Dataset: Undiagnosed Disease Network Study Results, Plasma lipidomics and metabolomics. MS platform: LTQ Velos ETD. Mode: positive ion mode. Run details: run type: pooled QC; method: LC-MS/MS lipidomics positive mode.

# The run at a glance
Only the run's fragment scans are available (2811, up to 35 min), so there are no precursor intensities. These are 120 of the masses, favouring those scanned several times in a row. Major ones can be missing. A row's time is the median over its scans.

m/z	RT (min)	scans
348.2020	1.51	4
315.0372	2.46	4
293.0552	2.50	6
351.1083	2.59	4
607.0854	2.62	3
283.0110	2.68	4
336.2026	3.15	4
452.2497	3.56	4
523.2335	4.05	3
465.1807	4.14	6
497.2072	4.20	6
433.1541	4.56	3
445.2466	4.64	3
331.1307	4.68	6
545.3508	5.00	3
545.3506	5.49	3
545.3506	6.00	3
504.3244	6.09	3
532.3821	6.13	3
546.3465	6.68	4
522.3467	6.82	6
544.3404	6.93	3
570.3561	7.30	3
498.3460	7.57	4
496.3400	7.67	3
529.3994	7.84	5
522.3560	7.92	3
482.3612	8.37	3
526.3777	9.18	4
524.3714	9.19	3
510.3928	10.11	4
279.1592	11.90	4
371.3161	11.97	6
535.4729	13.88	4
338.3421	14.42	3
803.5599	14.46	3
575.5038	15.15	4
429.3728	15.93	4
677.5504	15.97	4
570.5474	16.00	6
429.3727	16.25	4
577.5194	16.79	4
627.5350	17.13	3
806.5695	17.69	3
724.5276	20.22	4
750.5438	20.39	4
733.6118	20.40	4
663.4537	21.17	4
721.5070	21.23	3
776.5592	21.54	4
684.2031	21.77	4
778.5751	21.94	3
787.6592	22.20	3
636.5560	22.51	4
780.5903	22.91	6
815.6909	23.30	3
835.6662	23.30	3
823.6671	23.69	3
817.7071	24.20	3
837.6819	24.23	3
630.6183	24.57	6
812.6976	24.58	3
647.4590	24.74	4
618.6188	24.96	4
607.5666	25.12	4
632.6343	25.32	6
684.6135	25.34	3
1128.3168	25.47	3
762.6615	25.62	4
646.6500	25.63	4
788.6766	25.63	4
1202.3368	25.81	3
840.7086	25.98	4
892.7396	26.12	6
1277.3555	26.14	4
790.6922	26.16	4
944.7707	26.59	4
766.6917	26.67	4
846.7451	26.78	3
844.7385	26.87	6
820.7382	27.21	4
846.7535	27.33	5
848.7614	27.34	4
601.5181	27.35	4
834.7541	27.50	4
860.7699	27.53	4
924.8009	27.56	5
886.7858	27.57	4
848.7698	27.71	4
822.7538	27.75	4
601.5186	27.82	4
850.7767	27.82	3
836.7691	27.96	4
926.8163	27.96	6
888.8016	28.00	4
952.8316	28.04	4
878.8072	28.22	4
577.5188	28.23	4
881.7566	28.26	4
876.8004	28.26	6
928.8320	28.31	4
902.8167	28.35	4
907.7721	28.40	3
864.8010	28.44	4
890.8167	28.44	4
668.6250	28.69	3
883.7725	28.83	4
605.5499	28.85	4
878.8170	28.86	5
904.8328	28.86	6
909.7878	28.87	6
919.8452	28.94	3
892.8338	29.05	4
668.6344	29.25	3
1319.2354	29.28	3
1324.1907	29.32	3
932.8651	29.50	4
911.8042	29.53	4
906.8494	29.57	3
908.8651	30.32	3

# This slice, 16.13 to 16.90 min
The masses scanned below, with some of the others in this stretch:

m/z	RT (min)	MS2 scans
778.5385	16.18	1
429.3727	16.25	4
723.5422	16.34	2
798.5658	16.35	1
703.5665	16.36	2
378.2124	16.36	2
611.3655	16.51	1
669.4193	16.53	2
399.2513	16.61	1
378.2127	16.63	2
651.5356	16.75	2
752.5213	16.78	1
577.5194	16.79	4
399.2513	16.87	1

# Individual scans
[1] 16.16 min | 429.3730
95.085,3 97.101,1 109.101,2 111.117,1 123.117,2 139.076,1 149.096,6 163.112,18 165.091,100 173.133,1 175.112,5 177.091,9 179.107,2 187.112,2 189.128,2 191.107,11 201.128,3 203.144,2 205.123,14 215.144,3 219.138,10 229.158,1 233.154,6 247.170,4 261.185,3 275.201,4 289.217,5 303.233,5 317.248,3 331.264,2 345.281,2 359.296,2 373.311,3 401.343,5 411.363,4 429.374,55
Ion formula C29H49O2+; adduct and structure open. Class: Prenol lipids.
Assigned peaks:
- 429.374 C29H49O2+ (precursor)
- 401.343 C27H45O2+ loss of C2H4
- 303.233 C20H31O2+ loss of C9H18
- 289.217 C19H29O2+ loss of C10H20
- 247.170 C16H23O2+ loss of C13H26
- 233.154 C15H21O2+ loss of C14H28
- 219.138 C14H19O2+
- 205.123 C13H17O2+
- 191.107 C12H15O2+
- 177.091 C11H13O2+
- 175.112 C12H15O+
- 165.091 C10H13O2+
- 163.112 C11H15O+
- 149.096 C10H13O+

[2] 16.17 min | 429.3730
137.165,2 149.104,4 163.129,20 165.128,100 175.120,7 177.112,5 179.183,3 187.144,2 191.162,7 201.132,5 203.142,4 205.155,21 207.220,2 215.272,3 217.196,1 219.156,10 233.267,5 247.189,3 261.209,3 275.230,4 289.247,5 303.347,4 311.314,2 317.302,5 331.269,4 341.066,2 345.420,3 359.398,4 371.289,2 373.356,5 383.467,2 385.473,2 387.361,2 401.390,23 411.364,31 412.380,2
Ion formula C29H49O2+; adduct and structure open.
Assigned peaks:
- 411.364 C29H47O+ loss of H2O
- 165.128 C11H17O+

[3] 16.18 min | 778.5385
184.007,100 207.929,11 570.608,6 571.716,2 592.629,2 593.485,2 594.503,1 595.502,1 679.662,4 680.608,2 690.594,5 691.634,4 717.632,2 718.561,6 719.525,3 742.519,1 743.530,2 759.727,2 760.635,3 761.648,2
Ion formula probably C44H77NO8P+. A better scan would help confirm this.

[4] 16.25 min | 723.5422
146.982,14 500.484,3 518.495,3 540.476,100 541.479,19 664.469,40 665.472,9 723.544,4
Tentatively the lipid SM 34:2;O2 (C39H77N2O6P, [M+Na]+).
Assigned peaks:
- 723.544 C39H77N2NaO6P+ (precursor)
- 664.469 C36H68NNaO6P+ loss of C3H9N
- 146.982 C2H5NaO4P+

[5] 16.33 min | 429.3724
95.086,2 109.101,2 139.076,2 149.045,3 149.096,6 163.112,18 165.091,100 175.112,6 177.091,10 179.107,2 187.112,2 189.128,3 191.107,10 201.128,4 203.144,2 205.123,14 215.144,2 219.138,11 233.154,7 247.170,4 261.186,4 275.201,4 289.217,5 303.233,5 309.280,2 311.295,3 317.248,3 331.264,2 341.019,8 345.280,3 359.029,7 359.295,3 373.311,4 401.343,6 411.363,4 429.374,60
Ion formula C29H49O2+; adduct and structure open. Class: Prenol lipids.
Assigned peaks:
- 429.374 C29H49O2+ (precursor)
- 411.363 C29H47O+ loss of H2O
- 401.343 C27H45O2+ loss of C2H4
- 303.233 C20H31O2+ loss of C9H18
- 289.217 C19H29O2+ loss of C10H20
- 275.201 C18H27O2+ loss of C11H22
- 247.170 C16H23O2+ loss of C13H26
- 233.154 C15H21O2+ loss of C14H28
- 219.138 C14H19O2+
- 205.123 C13H17O2+
- 191.107 C12H15O2+
- 177.091 C11H13O2+
- 175.112 C12H15O+
- 165.091 C10H13O2+
- 163.112 C11H15O+
- 149.096 C10H13O+

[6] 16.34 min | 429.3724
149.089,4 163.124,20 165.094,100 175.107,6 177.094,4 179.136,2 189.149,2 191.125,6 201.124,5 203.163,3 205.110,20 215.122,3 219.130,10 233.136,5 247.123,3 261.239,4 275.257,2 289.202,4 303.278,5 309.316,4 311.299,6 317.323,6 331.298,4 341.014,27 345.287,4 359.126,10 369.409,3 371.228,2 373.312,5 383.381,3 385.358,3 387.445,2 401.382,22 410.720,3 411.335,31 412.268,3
Ion formula C29H49O2+; adduct and structure open. A better scan would help confirm this. Some main peaks are unassigned, so the spectrum may be mixed.

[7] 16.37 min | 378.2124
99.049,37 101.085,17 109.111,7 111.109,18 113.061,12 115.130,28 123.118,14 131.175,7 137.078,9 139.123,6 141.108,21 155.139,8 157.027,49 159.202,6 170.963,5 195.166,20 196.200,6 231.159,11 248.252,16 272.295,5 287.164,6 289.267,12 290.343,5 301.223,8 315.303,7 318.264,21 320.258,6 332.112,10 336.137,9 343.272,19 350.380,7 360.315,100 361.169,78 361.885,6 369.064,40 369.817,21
Ion formula probably C17H32NO8+. A better scan would help confirm this. Some main peaks are unassigned, so the spectrum may be mixed.

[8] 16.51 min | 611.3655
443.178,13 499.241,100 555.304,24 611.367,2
Ion formula probably C40H52O3P+. Class: Benzene and substituted derivatives.
Assigned peaks:
- 611.367 C40H52O3P+ (precursor)
- 555.304 C36H44O3P+ loss of C4H8
- 499.241 C32H36O3P+ loss of C8H16
- 443.178 C28H28O3P+ loss of C12H24
Structure candidates for C40H51O3P [M+H]+, most likely first:
- 0.10 CC(C)(C)c1ccc(OP(Oc2ccc(-c3ccccc3)cc2)Oc2ccc(C(C)(C)C)cc2C(C)(C)C)c(C(C)(C)C)c1 (in silico)
- 0.90 something else

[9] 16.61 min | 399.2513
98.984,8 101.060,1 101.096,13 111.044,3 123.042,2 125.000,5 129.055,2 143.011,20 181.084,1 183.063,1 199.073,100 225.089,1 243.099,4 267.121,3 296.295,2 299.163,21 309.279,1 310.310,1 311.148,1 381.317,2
[M+H]+ of C18H39O7P. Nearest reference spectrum Tri(butoxyethyl)phosphate, C(C)CCOCCOP(=O)(OCCOCCCC)OCCOCCCC; the fit is partial, so an isomer is as likely. (Organic phosphoric acids and derivatives).
Assigned peaks:
- 299.163 C12H28O6P+ loss of C6H12O
- 243.099 C8H20O6P+ loss of C10H20O
- 225.089 C8H18O5P+ loss of C10H22O2
- 199.073 C6H16O5P+
- 143.011 C2H8O5P+
- 125.000 C2H6O4P+
- 101.096 C6H13O+
- 98.984 H4O4P+

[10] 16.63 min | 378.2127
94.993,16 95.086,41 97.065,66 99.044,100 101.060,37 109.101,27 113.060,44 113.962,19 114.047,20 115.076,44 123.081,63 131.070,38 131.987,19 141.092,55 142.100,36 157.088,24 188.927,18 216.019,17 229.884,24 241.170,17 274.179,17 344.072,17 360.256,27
Ion formula probably C17H32NO8+. This spectrum alone may not be enough to confirm it.
Assigned peaks:
- 157.088 C11H11N+•
- 141.092 C8H13O2+
- 131.070 C6H11O3+
- 123.081 C8H11O+
- 115.076 C6H11O2+
- 114.047 C9H6+•
- 113.060 C6H9O2+
- 109.101 C8H13+
- 101.060 C5H9O2+
- 99.044 C5H7O2+
- 97.065 C6H9O+
- 95.086 C7H11+

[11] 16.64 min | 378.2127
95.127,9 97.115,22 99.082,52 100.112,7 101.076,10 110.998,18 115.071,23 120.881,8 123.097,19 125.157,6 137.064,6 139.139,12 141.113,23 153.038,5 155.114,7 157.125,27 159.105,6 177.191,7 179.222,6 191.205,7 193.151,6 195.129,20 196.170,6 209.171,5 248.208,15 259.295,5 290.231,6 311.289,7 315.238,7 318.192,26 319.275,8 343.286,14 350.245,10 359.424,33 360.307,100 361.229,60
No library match. Formula: undetermined. Neutral losses: C2H4O2 to 318.192. Low-mass fragments fit 141.113 C6H13N4+, 100.112 C6H14N+.

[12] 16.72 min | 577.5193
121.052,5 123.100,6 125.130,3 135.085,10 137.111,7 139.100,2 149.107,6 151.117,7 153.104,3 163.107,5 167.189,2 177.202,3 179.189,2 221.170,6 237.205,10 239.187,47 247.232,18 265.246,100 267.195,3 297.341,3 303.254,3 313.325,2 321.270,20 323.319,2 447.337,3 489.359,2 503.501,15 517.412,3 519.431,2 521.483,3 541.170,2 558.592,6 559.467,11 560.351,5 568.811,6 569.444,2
Ion formula probably C37H69O4+. A better scan would help confirm this.

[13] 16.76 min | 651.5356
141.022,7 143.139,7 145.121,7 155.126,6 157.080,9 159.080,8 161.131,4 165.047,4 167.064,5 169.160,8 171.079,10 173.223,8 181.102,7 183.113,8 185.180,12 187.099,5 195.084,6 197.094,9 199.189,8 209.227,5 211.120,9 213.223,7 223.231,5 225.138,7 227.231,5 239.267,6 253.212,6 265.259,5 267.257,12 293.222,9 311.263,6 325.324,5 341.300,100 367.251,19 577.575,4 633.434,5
Ion formula C43H71O4+; adduct and structure open. A better scan would help confirm this. Some main peaks are unassigned, so the spectrum may be mixed.

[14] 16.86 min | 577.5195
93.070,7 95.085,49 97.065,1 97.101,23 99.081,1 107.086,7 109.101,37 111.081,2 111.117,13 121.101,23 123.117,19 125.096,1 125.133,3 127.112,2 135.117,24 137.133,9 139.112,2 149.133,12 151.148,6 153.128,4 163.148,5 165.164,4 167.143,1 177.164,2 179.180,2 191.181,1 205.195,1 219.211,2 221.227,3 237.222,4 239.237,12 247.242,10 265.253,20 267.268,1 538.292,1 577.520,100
Ion formula C37H69O4+; adduct and structure open. Class: Glycerolipids.
Assigned peaks:
- 577.520 C37H69O4+ (precursor)
- 265.253 C18H33O+
- 247.242 C18H31+
- 239.237 C16H31O+
- 237.222 C16H29O+
- 221.227 C16H29+
- 165.164 C12H21+
- 163.148 C12H19+
- 153.128 C10H17O+
- 151.148 C11H19+
- 149.133 C11H17+
- 139.112 C9H15O+
- 137.133 C10H17+
- 135.117 C10H15+
- 125.133 C9H17+
- 123.117 C9H15+
- 121.101 C9H13+
- 111.117 C8H15+
- 109.101 C8H13+
- 107.086 C8H11+
- 97.101 C7H13+
- 95.085 C7H11+
- 93.070 C7H9+

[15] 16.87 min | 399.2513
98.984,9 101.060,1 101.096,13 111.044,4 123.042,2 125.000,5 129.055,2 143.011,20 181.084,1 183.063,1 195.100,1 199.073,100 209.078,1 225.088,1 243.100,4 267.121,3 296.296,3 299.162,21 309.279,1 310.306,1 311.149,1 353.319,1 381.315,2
[M+H]+ of C18H39O7P. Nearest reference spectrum Tri(butoxyethyl)phosphate, CCCCOCCOP(=O)(OCCOCCCC)OCCOCCCC; the fit is partial, so an isomer is as likely. Belongs to Organic acids and derivatives / Organic phosphoric acids and derivatives.
Assigned peaks:
- 299.162 C12H28O6P+ loss of C6H12O
- 243.100 C8H20O6P+ loss of C10H20O
- 225.088 C8H18O5P+ loss of C10H22O2
- 199.073 C6H16O5P+
- 143.011 C2H8O5P+
- 125.000 C2H6O4P+
- 101.096 C6H13O+
- 98.984 H4O4P+

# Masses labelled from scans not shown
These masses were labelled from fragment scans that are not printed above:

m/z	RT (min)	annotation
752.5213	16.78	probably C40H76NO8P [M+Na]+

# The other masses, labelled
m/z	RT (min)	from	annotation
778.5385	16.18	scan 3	tentatively C44H77NO8P+
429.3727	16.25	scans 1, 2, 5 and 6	C29H49O2+
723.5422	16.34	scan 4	tentatively SM 34:2;O2, C39H77N2O6P [M+Na]+
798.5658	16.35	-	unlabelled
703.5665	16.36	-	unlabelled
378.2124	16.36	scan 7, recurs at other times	tentatively C17H32NO8+ (the spectrum may be mixed) (perhaps background, or a peak's tail)
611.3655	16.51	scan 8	tentatively C40H52O3P+
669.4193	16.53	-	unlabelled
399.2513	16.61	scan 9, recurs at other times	tentatively Tri(butoxyethyl)phosphate or an isomer, C18H39O7P [M+H]+, usually a lab contaminant (perhaps background, or a peak's tail)
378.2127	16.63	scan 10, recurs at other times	tentatively C17H32NO8+ (perhaps background, or a peak's tail)
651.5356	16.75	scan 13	probably C43H71O4+ (the spectrum may be mixed)
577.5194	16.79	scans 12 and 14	tentatively C37H69O4+
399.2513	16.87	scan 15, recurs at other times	tentatively Tri(butoxyethyl)phosphate or an isomer, C18H39O7P [M+H]+, usually a lab contaminant (perhaps background, or a peak's tail)